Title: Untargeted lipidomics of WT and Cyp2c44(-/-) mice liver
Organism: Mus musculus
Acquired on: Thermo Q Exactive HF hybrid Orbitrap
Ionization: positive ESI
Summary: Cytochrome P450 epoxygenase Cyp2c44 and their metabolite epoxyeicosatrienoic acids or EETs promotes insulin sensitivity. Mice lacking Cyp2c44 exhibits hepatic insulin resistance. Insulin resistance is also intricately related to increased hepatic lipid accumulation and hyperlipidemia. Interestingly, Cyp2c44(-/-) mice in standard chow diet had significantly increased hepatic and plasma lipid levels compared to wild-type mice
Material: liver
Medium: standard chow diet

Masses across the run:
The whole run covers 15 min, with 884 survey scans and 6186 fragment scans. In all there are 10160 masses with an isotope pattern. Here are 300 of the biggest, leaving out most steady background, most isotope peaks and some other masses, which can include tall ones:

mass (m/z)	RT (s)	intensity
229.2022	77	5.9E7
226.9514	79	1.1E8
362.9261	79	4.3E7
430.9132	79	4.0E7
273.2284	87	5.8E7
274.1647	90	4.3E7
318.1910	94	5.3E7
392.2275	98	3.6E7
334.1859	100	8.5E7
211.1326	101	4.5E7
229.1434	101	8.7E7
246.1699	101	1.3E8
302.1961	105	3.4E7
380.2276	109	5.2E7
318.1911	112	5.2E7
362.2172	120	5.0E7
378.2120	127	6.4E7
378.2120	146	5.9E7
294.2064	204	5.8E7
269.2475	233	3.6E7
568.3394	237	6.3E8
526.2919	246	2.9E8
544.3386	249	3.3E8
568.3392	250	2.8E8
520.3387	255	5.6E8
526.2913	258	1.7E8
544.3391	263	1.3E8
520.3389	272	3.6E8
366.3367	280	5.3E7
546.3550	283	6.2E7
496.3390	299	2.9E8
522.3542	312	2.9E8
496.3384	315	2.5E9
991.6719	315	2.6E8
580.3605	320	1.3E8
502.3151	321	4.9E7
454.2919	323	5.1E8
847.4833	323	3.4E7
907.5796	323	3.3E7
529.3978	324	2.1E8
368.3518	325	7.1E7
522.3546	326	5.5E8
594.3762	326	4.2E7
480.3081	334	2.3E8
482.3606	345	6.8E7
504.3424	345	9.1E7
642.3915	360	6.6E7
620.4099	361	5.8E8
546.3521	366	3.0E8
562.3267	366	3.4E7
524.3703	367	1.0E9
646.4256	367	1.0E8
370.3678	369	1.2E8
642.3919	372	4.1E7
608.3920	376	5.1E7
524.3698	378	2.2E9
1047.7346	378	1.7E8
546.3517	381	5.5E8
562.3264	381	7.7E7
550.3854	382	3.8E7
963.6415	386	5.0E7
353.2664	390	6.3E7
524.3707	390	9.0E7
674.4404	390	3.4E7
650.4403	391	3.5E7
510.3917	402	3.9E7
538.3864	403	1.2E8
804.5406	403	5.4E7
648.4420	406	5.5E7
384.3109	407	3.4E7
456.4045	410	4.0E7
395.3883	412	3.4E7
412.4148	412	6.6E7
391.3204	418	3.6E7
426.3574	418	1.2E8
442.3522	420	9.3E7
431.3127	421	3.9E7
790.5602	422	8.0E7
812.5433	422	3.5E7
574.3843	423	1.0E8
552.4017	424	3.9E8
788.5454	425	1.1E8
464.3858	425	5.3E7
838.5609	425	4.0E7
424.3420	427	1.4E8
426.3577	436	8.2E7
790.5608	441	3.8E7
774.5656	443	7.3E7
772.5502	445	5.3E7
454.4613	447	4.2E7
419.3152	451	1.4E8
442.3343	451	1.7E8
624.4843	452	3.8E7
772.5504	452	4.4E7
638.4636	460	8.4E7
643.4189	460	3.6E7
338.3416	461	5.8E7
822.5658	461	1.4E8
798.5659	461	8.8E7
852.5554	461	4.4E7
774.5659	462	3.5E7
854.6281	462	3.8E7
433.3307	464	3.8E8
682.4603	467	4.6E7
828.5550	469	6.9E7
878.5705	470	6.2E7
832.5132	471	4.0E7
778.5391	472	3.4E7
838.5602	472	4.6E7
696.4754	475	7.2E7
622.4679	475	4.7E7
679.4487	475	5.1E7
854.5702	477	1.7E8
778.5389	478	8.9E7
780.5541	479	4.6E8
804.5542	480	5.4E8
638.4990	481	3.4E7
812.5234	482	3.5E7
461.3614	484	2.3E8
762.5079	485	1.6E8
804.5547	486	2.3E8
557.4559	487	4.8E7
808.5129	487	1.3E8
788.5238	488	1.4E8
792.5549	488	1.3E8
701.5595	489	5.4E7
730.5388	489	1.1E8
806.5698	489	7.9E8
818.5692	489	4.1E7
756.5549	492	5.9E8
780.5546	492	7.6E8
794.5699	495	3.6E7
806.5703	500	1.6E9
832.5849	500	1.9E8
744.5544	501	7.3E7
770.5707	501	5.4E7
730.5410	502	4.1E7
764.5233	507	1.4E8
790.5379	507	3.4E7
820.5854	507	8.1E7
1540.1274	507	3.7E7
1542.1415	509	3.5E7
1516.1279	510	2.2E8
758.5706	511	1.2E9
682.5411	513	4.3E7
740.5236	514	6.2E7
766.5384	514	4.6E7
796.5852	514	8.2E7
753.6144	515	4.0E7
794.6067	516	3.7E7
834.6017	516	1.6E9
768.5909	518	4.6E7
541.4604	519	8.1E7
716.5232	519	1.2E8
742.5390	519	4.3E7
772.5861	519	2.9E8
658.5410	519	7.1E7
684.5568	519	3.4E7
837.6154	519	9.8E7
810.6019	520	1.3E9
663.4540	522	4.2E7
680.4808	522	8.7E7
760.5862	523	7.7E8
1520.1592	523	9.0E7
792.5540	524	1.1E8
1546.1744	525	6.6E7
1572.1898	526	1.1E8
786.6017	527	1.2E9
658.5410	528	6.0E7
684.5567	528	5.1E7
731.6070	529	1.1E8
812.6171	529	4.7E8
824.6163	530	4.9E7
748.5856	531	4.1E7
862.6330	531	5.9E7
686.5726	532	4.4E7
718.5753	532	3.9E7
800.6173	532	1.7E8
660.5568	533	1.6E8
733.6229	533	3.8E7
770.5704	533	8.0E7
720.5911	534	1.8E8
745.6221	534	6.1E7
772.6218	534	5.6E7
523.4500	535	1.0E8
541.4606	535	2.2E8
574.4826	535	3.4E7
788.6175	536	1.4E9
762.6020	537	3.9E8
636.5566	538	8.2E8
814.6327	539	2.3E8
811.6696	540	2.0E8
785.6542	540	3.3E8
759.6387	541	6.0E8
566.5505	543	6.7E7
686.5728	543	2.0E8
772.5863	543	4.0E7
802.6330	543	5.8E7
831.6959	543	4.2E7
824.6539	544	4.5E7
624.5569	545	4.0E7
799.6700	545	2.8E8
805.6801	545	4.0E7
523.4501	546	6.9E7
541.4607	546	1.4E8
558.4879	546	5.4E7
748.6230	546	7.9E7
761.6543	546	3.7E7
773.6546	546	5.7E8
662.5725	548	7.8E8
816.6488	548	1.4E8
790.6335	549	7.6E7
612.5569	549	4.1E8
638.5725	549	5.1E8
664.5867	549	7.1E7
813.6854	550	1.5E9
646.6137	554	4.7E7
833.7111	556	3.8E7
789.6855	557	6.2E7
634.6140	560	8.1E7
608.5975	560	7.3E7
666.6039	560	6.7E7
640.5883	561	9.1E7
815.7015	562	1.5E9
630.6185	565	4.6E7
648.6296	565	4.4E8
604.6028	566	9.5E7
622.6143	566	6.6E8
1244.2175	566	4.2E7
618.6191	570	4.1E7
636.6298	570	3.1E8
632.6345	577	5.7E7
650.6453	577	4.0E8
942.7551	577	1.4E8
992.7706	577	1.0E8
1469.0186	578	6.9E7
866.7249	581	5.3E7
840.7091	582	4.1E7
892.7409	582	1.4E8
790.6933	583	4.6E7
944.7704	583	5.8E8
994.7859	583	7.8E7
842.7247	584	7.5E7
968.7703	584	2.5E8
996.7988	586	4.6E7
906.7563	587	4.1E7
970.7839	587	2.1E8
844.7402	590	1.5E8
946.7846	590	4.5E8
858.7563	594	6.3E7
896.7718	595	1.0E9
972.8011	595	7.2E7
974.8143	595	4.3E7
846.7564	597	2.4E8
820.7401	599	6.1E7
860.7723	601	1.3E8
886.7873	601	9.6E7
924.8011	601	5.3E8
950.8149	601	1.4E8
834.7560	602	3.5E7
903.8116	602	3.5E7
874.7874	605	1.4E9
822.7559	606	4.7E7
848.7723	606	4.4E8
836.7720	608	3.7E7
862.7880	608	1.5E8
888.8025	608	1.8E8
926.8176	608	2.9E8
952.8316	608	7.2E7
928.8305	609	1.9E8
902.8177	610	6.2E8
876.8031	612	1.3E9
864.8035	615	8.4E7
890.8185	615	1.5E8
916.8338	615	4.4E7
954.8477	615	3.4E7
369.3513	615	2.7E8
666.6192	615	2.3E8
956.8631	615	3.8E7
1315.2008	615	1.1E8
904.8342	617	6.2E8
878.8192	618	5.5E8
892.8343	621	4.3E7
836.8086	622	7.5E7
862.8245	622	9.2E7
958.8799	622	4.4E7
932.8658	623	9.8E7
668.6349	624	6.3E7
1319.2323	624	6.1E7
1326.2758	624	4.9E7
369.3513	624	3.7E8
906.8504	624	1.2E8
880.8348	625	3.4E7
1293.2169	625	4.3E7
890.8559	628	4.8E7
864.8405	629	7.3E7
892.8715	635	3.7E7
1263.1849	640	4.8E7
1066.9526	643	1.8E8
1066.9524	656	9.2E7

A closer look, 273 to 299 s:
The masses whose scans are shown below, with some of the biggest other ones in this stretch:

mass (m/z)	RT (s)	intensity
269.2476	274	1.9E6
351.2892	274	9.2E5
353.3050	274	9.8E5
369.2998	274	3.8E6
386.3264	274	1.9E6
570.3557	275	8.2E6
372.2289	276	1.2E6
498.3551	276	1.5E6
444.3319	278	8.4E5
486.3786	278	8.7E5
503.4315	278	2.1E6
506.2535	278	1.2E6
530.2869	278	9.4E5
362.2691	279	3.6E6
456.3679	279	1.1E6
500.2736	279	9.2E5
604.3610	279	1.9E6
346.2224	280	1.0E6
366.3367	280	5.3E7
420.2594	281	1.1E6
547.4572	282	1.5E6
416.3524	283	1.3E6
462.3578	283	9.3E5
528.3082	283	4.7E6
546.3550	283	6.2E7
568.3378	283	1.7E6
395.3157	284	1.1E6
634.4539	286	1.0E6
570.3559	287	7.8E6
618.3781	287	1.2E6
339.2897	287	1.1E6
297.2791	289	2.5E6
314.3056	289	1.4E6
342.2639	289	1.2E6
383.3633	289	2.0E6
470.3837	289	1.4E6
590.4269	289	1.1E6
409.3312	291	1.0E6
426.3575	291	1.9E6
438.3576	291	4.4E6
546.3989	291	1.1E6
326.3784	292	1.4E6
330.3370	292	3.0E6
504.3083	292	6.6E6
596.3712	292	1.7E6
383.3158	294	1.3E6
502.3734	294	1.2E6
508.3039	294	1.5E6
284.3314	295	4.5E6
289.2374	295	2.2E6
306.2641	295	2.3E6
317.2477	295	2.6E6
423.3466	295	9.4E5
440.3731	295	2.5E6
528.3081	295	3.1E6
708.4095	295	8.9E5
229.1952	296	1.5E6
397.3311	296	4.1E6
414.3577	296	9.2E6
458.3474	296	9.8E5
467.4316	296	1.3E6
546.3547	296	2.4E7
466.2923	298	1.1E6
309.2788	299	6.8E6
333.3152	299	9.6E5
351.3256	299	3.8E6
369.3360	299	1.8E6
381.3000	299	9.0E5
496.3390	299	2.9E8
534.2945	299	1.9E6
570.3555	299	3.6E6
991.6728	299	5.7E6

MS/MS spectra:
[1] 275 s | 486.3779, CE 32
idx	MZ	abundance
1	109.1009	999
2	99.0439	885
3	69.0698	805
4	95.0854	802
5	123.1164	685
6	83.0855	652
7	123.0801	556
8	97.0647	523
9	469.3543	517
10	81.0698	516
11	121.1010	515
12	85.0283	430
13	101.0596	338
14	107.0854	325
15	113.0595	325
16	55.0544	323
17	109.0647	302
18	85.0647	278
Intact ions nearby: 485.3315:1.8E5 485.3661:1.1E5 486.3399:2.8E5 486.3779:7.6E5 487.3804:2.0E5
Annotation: Best ion formula, uncertain: C27H52NO6+.
Annotated peaks: 55.0544 C4H7+ | 69.0698 C5H9+ | 81.0698 C6H9+ | 83.0855 C6H11+ | 85.0283 C4H5O2+ | 85.0647 C5H9O+ | 95.0854 C7H11+ | 97.0647 C6H9O+ | 99.0439 C5H7O2+ | 101.0596 C5H9O2+ | 107.0854 C8H11+ | 109.0647 C7H9O+ | 109.1009 C8H13+ | 113.0595 C6H9O2+ | 469.3543 C27H49O6+

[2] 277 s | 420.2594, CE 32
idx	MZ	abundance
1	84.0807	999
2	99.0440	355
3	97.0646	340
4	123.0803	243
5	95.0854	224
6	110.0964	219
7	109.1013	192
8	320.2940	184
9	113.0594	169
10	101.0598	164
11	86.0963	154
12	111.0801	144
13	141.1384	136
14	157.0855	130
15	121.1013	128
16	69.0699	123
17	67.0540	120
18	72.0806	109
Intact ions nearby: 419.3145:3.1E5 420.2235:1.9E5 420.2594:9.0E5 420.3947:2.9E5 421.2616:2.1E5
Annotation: Best ion formula, uncertain: C20H38NO8+.
Annotated peaks: 67.0540 C5H7+ | 69.0699 C5H9+ | 95.0854 C7H11+ | 97.0646 C6H9O+ | 99.0440 C5H7O2+ | 101.0598 C5H9O2+ | 109.1013 C8H13+ | 111.0801 C7H11O+ | 113.0594 C6H9O2+ | 157.0855 C8H13O3+

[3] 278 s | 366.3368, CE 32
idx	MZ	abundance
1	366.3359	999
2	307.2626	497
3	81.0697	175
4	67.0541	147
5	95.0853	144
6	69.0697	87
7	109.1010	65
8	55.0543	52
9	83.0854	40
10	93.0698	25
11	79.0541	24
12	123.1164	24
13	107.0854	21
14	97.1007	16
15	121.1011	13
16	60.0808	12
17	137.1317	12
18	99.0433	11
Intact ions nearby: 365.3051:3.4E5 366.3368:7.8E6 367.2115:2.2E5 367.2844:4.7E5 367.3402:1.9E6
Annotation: A weak lead: FA 18:2 ester of choline, C23H44NO2, [M]+.
Annotated peaks: 55.0543 C4H7+ | 67.0541 C5H7+ | 69.0697 C5H9+ | 79.0541 C6H7+ | 81.0697 C6H9+ | 83.0854 C6H11+ | 93.0698 C7H9+ | 95.0853 C7H11+ | 107.0854 C8H11+ | 109.1010 C8H13+ | 307.2626 C20H35O2+ | 366.3359 C23H44NO2+ (precursor)

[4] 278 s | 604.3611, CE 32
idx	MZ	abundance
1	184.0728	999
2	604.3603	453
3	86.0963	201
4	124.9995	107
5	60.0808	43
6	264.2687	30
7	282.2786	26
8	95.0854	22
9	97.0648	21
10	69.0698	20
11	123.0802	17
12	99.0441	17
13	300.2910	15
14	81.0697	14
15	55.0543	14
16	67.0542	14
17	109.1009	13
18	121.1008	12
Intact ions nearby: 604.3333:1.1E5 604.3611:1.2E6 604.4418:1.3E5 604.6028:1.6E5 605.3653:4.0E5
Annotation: Best ion formula, uncertain: C30H55NO9P+.
Annotated peaks: 60.0808 C3H10N+ | 86.0963 C5H12N+ | 124.9995 C2H6O4P+ | 184.0728 C5H15NO4P+ | 604.3603 C30H55NO9P+ (precursor)

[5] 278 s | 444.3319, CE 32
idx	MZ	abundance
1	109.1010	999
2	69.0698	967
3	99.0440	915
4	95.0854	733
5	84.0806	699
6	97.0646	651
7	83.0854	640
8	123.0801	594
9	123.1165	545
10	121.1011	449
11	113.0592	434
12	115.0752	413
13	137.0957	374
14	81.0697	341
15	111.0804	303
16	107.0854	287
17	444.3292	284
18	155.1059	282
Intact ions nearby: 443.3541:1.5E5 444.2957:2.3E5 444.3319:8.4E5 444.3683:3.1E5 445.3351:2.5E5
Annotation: The ion is C24H46NO6+.
Annotated peaks: 69.0698 C5H9+ | 81.0697 C6H9+ | 83.0854 C6H11+ | 95.0854 C7H11+ | 97.0646 C6H9O+ | 99.0440 C5H7O2+ | 107.0854 C8H11+ | 109.1010 C8H13+ | 111.0804 C7H11O+ | 113.0592 C6H9O2+ | 115.0752 C6H11O2+ | 137.0957 C9H13O+ | 155.1059 C9H15O2+ | 444.3292 C24H46NO6+ (precursor)

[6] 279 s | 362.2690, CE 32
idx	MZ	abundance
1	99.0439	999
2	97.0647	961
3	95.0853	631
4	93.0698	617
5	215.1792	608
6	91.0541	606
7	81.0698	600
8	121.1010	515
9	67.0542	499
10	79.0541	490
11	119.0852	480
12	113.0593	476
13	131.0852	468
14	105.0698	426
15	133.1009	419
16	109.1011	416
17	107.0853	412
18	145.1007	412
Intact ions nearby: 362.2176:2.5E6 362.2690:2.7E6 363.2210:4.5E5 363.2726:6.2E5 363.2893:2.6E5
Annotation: The ion is C22H36NO3+.
Annotated peaks: 67.0542 C5H7+ | 79.0541 C6H7+ | 81.0698 C6H9+ | 91.0541 C7H7+ | 93.0698 C7H9+ | 95.0853 C7H11+ | 97.0647 C6H9O+ | 99.0439 C5H7O2+ | 105.0698 C8H9+ | 107.0853 C8H11+ | 109.1011 C8H13+ | 113.0593 C6H9O2+ | 119.0852 C9H11+ | 131.0852 C10H11+ | 133.1009 C10H13+ | 145.1007 C11H13+ | 215.1792 C16H23+

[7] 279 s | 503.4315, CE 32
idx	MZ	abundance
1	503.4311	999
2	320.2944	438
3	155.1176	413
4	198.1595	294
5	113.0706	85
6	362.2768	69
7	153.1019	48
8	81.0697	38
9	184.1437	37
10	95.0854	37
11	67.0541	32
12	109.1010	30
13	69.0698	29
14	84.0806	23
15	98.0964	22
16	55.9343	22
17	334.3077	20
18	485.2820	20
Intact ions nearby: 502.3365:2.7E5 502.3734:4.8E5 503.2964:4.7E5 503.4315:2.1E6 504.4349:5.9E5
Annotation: Fragments with one fitting formula: 113.0706 C5H9N2O+, 109.1010 C8H13+, 98.0964 C6H12N+, 95.0854 C7H11+, 84.0806 C5H10N+, 81.0697 C6H9+, 69.0698 C5H9+, 67.0541 C5H7+. No formula scored well. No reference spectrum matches.

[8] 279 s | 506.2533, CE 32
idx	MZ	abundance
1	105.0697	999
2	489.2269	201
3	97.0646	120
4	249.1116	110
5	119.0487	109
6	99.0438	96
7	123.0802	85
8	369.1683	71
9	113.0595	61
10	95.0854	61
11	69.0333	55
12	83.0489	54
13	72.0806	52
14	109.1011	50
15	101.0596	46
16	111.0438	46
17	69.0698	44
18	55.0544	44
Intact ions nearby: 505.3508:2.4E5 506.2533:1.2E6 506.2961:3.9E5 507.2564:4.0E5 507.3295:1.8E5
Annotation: Best ion formula, uncertain: C30H36NO6+.
Annotated peaks: 55.0544 C4H7+ | 69.0333 C4H5O+ | 69.0698 C5H9+ | 83.0489 C5H7O+ | 95.0854 C7H11+ | 97.0646 C6H9O+ | 99.0438 C5H7O2+ | 101.0596 C5H9O2+ | 105.0697 C8H9+ | 109.1011 C8H13+ | 111.0438 C6H7O2+ | 113.0595 C6H9O2+ | 119.0487 C8H7O+ | 249.1116 C14H17O4+ | 369.1683 C22H25O5+ | 489.2269 C30H33O6+

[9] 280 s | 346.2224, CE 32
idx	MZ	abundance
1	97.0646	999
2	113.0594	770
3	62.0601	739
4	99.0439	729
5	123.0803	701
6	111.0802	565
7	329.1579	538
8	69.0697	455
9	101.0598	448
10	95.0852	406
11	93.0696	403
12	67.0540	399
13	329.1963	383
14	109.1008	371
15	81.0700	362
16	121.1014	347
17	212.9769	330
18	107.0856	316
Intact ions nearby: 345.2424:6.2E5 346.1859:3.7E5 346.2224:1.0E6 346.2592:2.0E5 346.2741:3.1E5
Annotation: The ion is C17H32NO6+.
Annotated peaks: 67.0540 C5H7+ | 69.0697 C5H9+ | 81.0700 C6H9+ | 93.0696 C7H9+ | 95.0852 C7H11+ | 97.0646 C6H9O+ | 99.0439 C5H7O2+ | 101.0598 C5H9O2+ | 107.0856 C8H11+ | 109.1008 C8H13+ | 111.0802 C7H11O+ | 113.0594 C6H9O2+ | 329.1963 C17H29O6+

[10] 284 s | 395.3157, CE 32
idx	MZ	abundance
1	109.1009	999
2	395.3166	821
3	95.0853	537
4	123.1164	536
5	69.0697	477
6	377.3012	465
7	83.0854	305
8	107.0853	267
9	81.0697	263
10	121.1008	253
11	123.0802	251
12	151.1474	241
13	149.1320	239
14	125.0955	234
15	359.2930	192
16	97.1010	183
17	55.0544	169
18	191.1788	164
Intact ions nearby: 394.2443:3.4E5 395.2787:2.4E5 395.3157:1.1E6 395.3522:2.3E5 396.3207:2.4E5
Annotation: The ion is C24H43O4+.
Annotated peaks: 55.0544 C4H7+ | 69.0697 C5H9+ | 81.0697 C6H9+ | 83.0854 C6H11+ | 95.0853 C7H11+ | 97.1010 C7H13+ | 107.0853 C8H11+ | 109.1009 C8H13+ | 125.0955 C8H13O+ | 149.1320 C11H17+ | 151.1474 C11H19+ | 191.1788 C14H23+ | 359.2930 C24H39O2+ | 395.3166 C24H43O4+ (precursor)

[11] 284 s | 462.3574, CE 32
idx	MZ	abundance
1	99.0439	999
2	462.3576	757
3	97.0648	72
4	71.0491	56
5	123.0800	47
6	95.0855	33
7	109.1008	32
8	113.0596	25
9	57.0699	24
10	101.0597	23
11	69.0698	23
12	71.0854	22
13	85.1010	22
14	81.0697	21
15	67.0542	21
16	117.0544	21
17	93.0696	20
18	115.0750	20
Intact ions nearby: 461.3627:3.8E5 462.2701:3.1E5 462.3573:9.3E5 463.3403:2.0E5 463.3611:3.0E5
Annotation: Best ion formula, uncertain: C28H48NO4+.
Annotated peaks: 71.0491 C4H7O+ | 97.0648 C6H9O+ | 99.0439 C5H7O2+ | 462.3576 C28H48NO4+ (precursor)

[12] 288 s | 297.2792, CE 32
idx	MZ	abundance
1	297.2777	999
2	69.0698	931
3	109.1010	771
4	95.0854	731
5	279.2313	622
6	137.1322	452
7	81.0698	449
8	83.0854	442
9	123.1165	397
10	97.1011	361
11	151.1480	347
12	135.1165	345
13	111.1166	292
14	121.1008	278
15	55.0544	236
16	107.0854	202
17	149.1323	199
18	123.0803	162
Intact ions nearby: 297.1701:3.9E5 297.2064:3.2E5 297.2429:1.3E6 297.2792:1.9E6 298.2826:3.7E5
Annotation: Ion C19H37O2+, likely [M+H]+ of C19H36O2; structure open.
Annotated peaks: 55.0544 C4H7+ | 69.0698 C5H9+ | 81.0698 C6H9+ | 83.0854 C6H11+ | 95.0854 C7H11+ | 97.1011 C7H13+ | 107.0854 C8H11+ | 109.1010 C8H13+ | 111.1166 C8H15+ | 135.1165 C10H15+ | 137.1322 C10H17+ | 149.1323 C11H17+ | 151.1480 C11H19+ | 297.2777 C19H37O2+ (precursor)

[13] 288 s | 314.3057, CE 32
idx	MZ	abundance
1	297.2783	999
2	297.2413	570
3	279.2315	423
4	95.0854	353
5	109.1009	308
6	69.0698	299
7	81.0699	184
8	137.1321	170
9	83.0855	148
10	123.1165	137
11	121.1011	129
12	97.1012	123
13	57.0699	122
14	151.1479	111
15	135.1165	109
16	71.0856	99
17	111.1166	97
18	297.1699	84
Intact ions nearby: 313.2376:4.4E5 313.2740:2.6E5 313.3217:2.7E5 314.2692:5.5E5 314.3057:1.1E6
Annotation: The ion is C19H40NO2+.
Annotated peaks: 57.0699 C4H9+ | 69.0698 C5H9+ | 71.0856 C5H11+ | 81.0699 C6H9+ | 83.0855 C6H11+ | 95.0854 C7H11+ | 97.1012 C7H13+ | 109.1009 C8H13+ | 111.1166 C8H15+ | 135.1165 C10H15+ | 137.1321 C10H17+ | 151.1479 C11H19+ | 297.2783 C19H37O2+

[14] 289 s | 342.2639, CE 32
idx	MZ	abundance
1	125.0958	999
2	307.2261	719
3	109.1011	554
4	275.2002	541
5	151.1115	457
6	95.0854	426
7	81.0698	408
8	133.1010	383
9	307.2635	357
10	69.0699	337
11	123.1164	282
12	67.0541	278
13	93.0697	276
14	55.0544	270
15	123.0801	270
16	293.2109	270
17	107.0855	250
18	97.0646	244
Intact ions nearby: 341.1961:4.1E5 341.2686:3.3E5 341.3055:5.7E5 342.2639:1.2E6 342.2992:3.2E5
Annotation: The ion is C19H36NO4+.
Annotated peaks: 55.0544 C4H7+ | 67.0541 C5H7+ | 69.0699 C5H9+ | 81.0698 C6H9+ | 93.0697 C7H9+ | 95.0854 C7H11+ | 97.0646 C6H9O+ | 107.0855 C8H11+ | 109.1011 C8H13+ | 125.0958 C8H13O+ | 133.1010 C10H13+ | 151.1115 C10H15O+ | 275.2002 C18H27O2+ | 293.2109 C18H29O3+ | 307.2261 C19H31O3+

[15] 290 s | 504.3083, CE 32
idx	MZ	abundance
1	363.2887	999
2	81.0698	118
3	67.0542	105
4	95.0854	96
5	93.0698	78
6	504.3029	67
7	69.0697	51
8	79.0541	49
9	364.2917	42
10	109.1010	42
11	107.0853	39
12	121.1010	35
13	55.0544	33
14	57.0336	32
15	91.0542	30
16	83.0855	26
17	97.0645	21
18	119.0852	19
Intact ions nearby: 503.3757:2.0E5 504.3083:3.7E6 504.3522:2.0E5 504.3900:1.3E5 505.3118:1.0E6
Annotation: Fragments are those of a lysophosphatidylethanolamine. Mass fits LPE 20:3, C25H46NO7P, as [M+H]+. Double-bond position and branching are not determined.
Annotated peaks: 67.0542 C5H7+ | 69.0697 C5H9+ | 79.0541 C6H7+ | 81.0698 C6H9+ | 93.0698 C7H9+ | 95.0854 C7H11+ | 109.1010 C8H13+ | 363.2887 C23H39O3+ | 504.3029 C25H47NO7P+ (precursor)

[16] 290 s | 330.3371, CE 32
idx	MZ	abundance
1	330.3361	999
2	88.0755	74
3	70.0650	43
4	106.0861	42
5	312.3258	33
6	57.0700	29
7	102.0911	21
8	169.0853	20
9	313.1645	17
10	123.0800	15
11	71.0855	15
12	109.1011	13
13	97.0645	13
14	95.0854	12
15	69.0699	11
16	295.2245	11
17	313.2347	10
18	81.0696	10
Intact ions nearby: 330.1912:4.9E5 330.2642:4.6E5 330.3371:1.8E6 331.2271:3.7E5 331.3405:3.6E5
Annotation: The ion is C20H44NO2+.
Annotated peaks: 57.0700 C4H9+ | 69.0699 C5H9+ | 71.0855 C5H11+ | 81.0696 C6H9+ | 95.0854 C7H11+ | 97.0645 C6H9O+ | 109.1011 C8H13+ | 312.3258 C20H42NO+ | 330.3361 C20H44NO2+ (precursor)

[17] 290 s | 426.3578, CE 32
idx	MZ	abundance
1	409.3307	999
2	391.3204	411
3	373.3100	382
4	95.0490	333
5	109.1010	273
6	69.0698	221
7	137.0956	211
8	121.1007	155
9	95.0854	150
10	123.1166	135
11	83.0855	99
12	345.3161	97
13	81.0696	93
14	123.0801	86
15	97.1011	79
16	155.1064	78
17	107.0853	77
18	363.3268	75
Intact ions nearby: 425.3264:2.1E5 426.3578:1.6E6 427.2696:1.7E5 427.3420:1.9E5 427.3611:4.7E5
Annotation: The ion is C25H48NO4+.
Annotated peaks: 69.0698 C5H9+ | 81.0696 C6H9+ | 83.0855 C6H11+ | 95.0490 C6H7O+ | 95.0854 C7H11+ | 97.1011 C7H13+ | 107.0853 C8H11+ | 109.1010 C8H13+ | 137.0956 C9H13O+ | 155.1064 C9H15O2+ | 345.3161 C24H41O+ | 363.3268 C24H43O2+ | 373.3100 C25H41O2+ | 391.3204 C25H43O3+ | 409.3307 C25H45O4+

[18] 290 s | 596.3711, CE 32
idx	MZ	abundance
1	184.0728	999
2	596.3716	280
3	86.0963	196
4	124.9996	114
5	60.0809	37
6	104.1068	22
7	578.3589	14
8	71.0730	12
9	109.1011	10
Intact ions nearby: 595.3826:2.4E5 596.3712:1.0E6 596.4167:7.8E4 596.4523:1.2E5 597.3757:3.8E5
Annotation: lysophosphatidylcholine; LPC 24:6; C32H54NO7P; [M+H]+.
Annotated peaks: 86.0963 C5H12N+ | 124.9996 C2H6O4P+ | 184.0728 C5H15NO4P+ | 596.3716 C32H55NO7P+ (precursor)

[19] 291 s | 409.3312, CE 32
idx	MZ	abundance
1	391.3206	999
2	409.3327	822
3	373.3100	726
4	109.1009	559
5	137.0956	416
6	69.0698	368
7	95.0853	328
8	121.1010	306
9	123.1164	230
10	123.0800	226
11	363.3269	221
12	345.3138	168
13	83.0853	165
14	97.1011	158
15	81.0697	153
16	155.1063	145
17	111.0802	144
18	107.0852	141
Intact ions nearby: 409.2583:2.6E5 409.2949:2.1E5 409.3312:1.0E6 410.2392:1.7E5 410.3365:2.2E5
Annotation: The ion is C25H45O4+.
Annotated peaks: 69.0698 C5H9+ | 81.0697 C6H9+ | 83.0853 C6H11+ | 95.0853 C7H11+ | 97.1011 C7H13+ | 107.0852 C8H11+ | 109.1009 C8H13+ | 111.0802 C7H11O+ | 137.0956 C9H13O+ | 155.1063 C9H15O2+ | 345.3138 C24H41O+ | 363.3269 C24H43O2+ | 373.3100 C25H41O2+ | 391.3206 C25H43O3+ | 409.3327 C25H45O4+ (precursor)

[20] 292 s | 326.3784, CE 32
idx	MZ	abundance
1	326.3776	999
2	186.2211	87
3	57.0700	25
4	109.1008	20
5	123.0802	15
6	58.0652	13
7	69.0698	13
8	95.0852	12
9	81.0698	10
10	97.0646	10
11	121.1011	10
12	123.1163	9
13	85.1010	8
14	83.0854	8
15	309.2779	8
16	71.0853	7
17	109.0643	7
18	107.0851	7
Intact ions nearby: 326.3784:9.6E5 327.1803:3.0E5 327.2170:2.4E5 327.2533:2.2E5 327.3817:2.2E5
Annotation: Didecyl-dimethylammonium, CCCCCCCCCC[N+](C)(C)CCCCCCCCCC or a close isomer (C22H48N, [M]+). Likely class: Organonitrogen compounds.
Annotated peaks: 57.0700 C4H9+ | 58.0652 C3H8N+ | 69.0698 C5H9+ | 71.0853 C5H11+ | 83.0854 C6H11+ | 85.1010 C6H13+ | 186.2211 C12H28N+ | 326.3776 C22H48N+ (precursor)

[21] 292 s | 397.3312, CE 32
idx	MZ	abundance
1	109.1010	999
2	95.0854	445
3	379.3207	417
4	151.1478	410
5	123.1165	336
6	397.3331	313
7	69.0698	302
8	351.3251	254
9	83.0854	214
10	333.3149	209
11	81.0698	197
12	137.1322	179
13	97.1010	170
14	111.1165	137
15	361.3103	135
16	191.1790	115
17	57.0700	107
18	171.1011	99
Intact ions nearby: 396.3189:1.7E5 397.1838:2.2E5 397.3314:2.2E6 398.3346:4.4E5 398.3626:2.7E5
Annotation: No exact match. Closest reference: FA 22:1 ([M+H]+ 339.3258), shifted by +58.0055 (+C2H2O2). (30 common, 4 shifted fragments) Formula C24H44O4, [M+H]+. The formula is firmer than the structure.
Annotated peaks: 57.0700 C4H9+ | 69.0698 C5H9+ | 81.0698 C6H9+ | 83.0854 C6H11+ | 95.0854 C7H11+ | 97.1010 C7H13+ | 109.1010 C8H13+ | 111.1165 C8H15+ | 137.1322 C10H17+ | 151.1478 C11H19+ | 171.1011 C9H15O3+ | 191.1790 C14H23+ | 361.3103 C24H41O2+ | 379.3207 C24H43O3+ | 397.3331 C24H45O4+ (precursor)

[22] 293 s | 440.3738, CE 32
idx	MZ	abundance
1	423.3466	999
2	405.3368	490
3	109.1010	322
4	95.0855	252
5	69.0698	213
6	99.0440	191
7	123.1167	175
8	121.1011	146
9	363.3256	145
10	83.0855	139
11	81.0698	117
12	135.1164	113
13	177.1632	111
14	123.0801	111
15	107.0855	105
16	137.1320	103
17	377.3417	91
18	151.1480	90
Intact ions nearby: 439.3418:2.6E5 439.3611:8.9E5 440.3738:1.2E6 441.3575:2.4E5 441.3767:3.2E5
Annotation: The ion is C26H50NO4+.
Annotated peaks: 69.0698 C5H9+ | 81.0698 C6H9+ | 83.0855 C6H11+ | 95.0855 C7H11+ | 99.0440 C5H7O2+ | 107.0855 C8H11+ | 109.1010 C8H13+ | 135.1164 C10H15+ | 137.1320 C10H17+ | 151.1480 C11H19+ | 177.1632 C13H21+ | 363.3256 C24H43O2+ | 377.3417 C25H45O2+ | 405.3368 C26H45O3+ | 423.3466 C26H47O4+

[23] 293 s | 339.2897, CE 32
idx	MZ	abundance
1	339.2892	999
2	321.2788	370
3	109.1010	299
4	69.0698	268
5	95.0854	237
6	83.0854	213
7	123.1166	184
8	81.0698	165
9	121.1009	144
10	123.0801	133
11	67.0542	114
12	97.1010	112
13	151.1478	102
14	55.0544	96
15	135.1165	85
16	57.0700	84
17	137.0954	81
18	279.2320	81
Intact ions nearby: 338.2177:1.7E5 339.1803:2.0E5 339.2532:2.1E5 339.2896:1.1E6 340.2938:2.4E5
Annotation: The ion is C21H39O3+. Likely class: Fatty Acyls.
Annotated peaks: 55.0544 C4H7+ | 57.0700 C4H9+ | 67.0542 C5H7+ | 69.0698 C5H9+ | 81.0698 C6H9+ | 83.0854 C6H11+ | 95.0854 C7H11+ | 97.1010 C7H13+ | 109.1010 C8H13+ | 135.1165 C10H15+ | 137.0954 C9H13O+ | 151.1478 C11H19+ | 279.2320 C18H31O2+ | 321.2788 C21H37O2+ | 339.2892 C21H39O3+ (precursor)

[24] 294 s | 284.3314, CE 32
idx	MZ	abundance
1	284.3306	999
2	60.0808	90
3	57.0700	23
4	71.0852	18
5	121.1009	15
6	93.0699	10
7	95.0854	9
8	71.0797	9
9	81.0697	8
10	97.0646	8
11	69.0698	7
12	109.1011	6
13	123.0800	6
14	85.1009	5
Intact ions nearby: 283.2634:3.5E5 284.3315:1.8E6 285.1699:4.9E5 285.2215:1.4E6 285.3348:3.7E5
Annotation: The ion is C19H42N+. Likely class: Organonitrogen compounds.
Annotated peaks: 57.0700 C4H9+ | 60.0808 C3H10N+ | 69.0698 C5H9+ | 71.0852 C5H11+ | 85.1009 C6H13+ | 284.3306 C19H42N+ (precursor)

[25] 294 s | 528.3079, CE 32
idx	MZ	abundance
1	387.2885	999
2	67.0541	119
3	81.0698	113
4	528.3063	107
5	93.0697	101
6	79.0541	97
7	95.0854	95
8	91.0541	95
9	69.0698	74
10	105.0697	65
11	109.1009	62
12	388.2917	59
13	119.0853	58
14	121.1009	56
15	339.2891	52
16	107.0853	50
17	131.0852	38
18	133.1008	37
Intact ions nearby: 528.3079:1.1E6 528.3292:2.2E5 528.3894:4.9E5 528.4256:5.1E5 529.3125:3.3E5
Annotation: The ion is C27H47NO7P+. Likely class: Glycerophospholipids.
Annotated peaks: 67.0541 C5H7+ | 69.0698 C5H9+ | 79.0541 C6H7+ | 81.0698 C6H9+ | 91.0541 C7H7+ | 93.0697 C7H9+ | 95.0854 C7H11+ | 105.0697 C8H9+ | 107.0853 C8H11+ | 109.1009 C8H13+ | 119.0853 C9H11+ | 339.2891 C21H39O3+ | 387.2885 C25H39O3+ | 528.3063 C27H47NO7P+ (precursor)

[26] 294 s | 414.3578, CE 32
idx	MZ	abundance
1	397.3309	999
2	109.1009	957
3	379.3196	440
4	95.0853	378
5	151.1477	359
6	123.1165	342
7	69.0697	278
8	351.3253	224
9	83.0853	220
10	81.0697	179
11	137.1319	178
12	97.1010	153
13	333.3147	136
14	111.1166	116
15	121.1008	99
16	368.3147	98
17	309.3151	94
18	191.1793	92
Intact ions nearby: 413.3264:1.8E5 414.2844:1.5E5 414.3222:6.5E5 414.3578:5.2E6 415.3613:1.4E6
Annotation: Comes out with scan 21, and the two masses fit one molecule, C24H44O4, as [M+H]+ there and [M+NH4]+ here. That would make the ion C24H48NO4+.
Annotated peaks: 69.0697 C5H9+ | 81.0697 C6H9+ | 83.0853 C6H11+ | 95.0853 C7H11+ | 97.1010 C7H13+ | 109.1009 C8H13+ | 111.1166 C8H15+ | 137.1319 C10H17+ | 151.1477 C11H19+ | 191.1793 C14H23+ | 309.3151 C21H41O+ | 333.3147 C23H41O+ | 351.3253 C23H43O2+ | 368.3147 C22H42NO3+ | 379.3196 C24H43O3+ | 397.3309 C24H45O4+

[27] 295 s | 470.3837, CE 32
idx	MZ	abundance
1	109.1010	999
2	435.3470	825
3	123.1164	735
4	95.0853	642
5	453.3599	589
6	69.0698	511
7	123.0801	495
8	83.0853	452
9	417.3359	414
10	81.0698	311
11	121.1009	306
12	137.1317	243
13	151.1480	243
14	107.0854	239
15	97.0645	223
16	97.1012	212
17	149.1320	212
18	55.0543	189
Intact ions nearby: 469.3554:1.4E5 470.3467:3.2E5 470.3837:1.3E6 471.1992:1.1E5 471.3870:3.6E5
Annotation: Best ion formula, uncertain: C27H52NO5+.
Annotated peaks: 55.0543 C4H7+ | 69.0698 C5H9+ | 81.0698 C6H9+ | 83.0853 C6H11+ | 95.0853 C7H11+ | 97.0645 C6H9O+ | 97.1012 C7H13+ | 107.0854 C8H11+ | 109.1010 C8H13+ | 137.1317 C10H17+ | 149.1320 C11H17+ | 151.1480 C11H19+ | 417.3359 C27H45O3+ | 435.3470 C27H47O4+

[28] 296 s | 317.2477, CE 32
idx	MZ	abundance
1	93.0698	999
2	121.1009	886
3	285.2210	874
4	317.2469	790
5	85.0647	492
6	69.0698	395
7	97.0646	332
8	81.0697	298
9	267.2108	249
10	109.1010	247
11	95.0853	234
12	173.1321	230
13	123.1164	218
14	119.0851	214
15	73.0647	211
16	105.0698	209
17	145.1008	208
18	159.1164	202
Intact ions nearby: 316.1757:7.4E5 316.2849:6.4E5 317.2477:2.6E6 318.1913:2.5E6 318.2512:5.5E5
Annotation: The ion is C21H33O2+.
Annotated peaks: 69.0698 C5H9+ | 73.0647 C4H9O+ | 81.0697 C6H9+ | 85.0647 C5H9O+ | 93.0698 C7H9+ | 95.0853 C7H11+ | 97.0646 C6H9O+ | 105.0698 C8H9+ | 109.1010 C8H13+ | 119.0851 C9H11+ | 145.1008 C11H13+ | 159.1164 C12H15+ | 173.1321 C13H17+ | 267.2108 C20H27+ | 285.2210 C20H29O+ | 317.2469 C21H33O2+ (precursor)

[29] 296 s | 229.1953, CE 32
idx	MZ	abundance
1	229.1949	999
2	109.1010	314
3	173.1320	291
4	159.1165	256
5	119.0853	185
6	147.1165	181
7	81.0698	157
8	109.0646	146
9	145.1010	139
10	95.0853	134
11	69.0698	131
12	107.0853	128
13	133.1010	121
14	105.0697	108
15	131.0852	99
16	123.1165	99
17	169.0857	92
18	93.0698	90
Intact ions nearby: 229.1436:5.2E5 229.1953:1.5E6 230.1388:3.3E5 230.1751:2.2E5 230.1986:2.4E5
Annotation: The ion is C17H25+.
Annotated peaks: 69.0698 C5H9+ | 81.0698 C6H9+ | 93.0698 C7H9+ | 95.0853 C7H11+ | 105.0697 C8H9+ | 107.0853 C8H11+ | 109.1010 C8H13+ | 119.0853 C9H11+ | 131.0852 C10H11+ | 133.1010 C10H13+ | 145.1010 C11H13+ | 147.1165 C11H15+ | 159.1165 C12H15+ | 173.1320 C13H17+ | 229.1949 C17H25+ (precursor)

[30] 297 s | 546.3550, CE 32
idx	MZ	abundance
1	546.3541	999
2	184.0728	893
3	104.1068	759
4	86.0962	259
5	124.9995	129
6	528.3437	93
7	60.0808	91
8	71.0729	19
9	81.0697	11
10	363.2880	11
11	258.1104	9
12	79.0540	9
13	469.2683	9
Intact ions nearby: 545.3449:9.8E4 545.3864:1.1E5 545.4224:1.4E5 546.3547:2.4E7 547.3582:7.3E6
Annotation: Lipid: LPC 20:3 (C28H52NO7P, [M+H]+). Double-bond position and branching are not determined.
Annotated peaks: 60.0808 C3H10N+ | 86.0962 C5H12N+ | 104.1068 C5H14NO+ | 124.9995 C2H6O4P+ | 184.0728 C5H15NO4P+ | 528.3437 C28H51NO6P+ | 546.3541 C28H53NO7P+ (precursor)

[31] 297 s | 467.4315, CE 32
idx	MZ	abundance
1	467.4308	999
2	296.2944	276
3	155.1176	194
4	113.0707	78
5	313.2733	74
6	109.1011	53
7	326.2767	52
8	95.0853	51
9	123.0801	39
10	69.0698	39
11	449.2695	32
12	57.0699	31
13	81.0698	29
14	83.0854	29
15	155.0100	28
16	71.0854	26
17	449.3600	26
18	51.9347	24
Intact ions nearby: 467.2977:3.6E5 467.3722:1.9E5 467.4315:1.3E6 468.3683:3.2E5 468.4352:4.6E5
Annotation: Fragments with one fitting formula: 113.0707 C5H9N2O+, 109.1011 C8H13+, 95.0853 C7H11+, 83.0854 C6H11+, 81.0698 C6H9+, 71.0854 C5H11+, 69.0698 C5H9+, 57.0699 C4H9+. No formula scored well. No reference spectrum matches.

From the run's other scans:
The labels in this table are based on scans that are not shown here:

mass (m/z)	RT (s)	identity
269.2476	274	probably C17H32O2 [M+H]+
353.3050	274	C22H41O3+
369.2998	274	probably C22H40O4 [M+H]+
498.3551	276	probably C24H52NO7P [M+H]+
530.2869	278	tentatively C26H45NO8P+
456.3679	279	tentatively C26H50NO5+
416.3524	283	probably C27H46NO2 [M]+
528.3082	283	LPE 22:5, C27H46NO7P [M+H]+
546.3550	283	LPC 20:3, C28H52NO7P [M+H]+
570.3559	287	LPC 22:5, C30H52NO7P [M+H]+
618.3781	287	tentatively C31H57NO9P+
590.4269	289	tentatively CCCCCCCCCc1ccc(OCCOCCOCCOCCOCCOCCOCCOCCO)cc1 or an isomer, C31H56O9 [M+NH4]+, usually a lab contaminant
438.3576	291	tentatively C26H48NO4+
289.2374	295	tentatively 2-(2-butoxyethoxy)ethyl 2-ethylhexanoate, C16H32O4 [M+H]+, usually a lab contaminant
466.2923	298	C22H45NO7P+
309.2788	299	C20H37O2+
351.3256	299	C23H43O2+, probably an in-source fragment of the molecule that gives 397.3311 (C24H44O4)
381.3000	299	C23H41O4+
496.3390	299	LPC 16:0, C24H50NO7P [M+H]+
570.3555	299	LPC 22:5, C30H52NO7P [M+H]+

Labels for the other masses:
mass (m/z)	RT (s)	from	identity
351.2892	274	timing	probably [M+H-H2O]+ of the molecule that gives 369.2998 (C22H40O4)
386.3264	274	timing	probably [M+NH4]+ of the molecule that gives 369.2998 (C22H40O4)
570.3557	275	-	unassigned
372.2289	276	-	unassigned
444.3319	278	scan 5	C24H46NO6+
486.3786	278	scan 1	tentatively C27H52NO6+
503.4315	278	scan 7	unassigned
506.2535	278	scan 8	tentatively C30H36NO6+
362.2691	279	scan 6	C22H36NO3+
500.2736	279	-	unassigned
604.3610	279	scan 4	tentatively C30H55NO9P+
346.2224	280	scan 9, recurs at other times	C17H32NO6+ (perhaps background, or a peak's tail)
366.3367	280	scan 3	tentatively FA 18:2 ester of choline, C23H44NO2 [M]+
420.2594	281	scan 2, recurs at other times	tentatively C20H38NO8+ (perhaps background, or a peak's tail)
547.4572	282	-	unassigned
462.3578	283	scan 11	tentatively C28H48NO4+
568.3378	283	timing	probably [M+Na]+ of the molecule that gives 546.3550 (LPC 20:3)
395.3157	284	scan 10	C24H43O4+
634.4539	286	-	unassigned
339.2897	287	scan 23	C21H39O3+
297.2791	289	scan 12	probably C19H36O2 [M+H]+
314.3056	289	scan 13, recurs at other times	C19H40NO2+ (perhaps background, or a peak's tail)
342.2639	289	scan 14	C19H36NO4+
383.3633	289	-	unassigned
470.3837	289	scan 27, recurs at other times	tentatively C27H52NO5+ (perhaps background, or a peak's tail)
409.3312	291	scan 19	C25H45O4+
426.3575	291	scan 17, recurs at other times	C25H48NO4+ (perhaps background, or a peak's tail)
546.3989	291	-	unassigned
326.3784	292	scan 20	Didecyl-dimethylammonium or an isomer, C22H48N [M]+, usually a lab contaminant
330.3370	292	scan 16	C20H44NO2+
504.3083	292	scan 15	LPE 20:3, C25H46NO7P [M+H]+
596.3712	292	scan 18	LPC 24:6, C32H54NO7P [M+H]+
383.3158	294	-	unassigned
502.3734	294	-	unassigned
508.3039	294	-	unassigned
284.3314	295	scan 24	C19H42N+
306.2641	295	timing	probably [M+NH4]+ of the molecule that gives 289.2374 (tentatively 2-(2-butoxyethoxy)ethyl 2-ethylhexanoate), usually a lab contaminant
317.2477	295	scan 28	C21H33O2+
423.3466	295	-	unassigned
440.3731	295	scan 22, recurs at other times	C26H50NO4+ (perhaps background, or a peak's tail)
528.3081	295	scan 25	C27H47NO7P+
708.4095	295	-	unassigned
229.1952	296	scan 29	C17H25+
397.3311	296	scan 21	probably C24H44O4 [M+H]+
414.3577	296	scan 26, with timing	probably [M+NH4]+ of the molecule that gives 397.3311 (C24H44O4)
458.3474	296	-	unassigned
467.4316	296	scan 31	unassigned
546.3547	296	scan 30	LPC 20:3, C28H52NO7P [M+H]+
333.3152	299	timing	probably an in-source fragment of the molecule that gives 397.3311 (C24H44O4)
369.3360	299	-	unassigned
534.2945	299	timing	probably [M+K]+ of the molecule that gives 496.3390 (LPC 16:0)
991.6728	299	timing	probably [2M+H]+ of the molecule that gives 496.3390 (LPC 16:0)

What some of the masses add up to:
- At 274 s, 3 masses probably come from one molecule, C22H40O4: 369.2998 [M+H]+, 386.3264 [M+NH4]+ and 351.2892 [M+H-H2O]+.
- At 283 s, 2 masses probably come from one molecule, LPC 20:3 (C28H52NO7P): 546.3550 [M+H]+ and 568.3378 [M+Na]+.
- At 295 s, 2 masses probably come from one molecule, tentatively 2-(2-butoxyethoxy)ethyl 2-ethylhexanoate (C16H32O4), usually a lab contaminant: 289.2374 [M+H]+ and 306.2641 [M+NH4]+.
- At 296 s, 4 masses probably come from one molecule, C24H44O4: 397.3311 [M+H]+, 414.3577 [M+NH4]+, 333.3152 fragment and 351.3256 fragment.
- At 299 s, 3 masses probably come from one molecule, LPC 16:0 (C24H50NO7P): 496.3390 [M+H]+, 534.2945 [M+K]+ and 991.6728 [2M+H]+.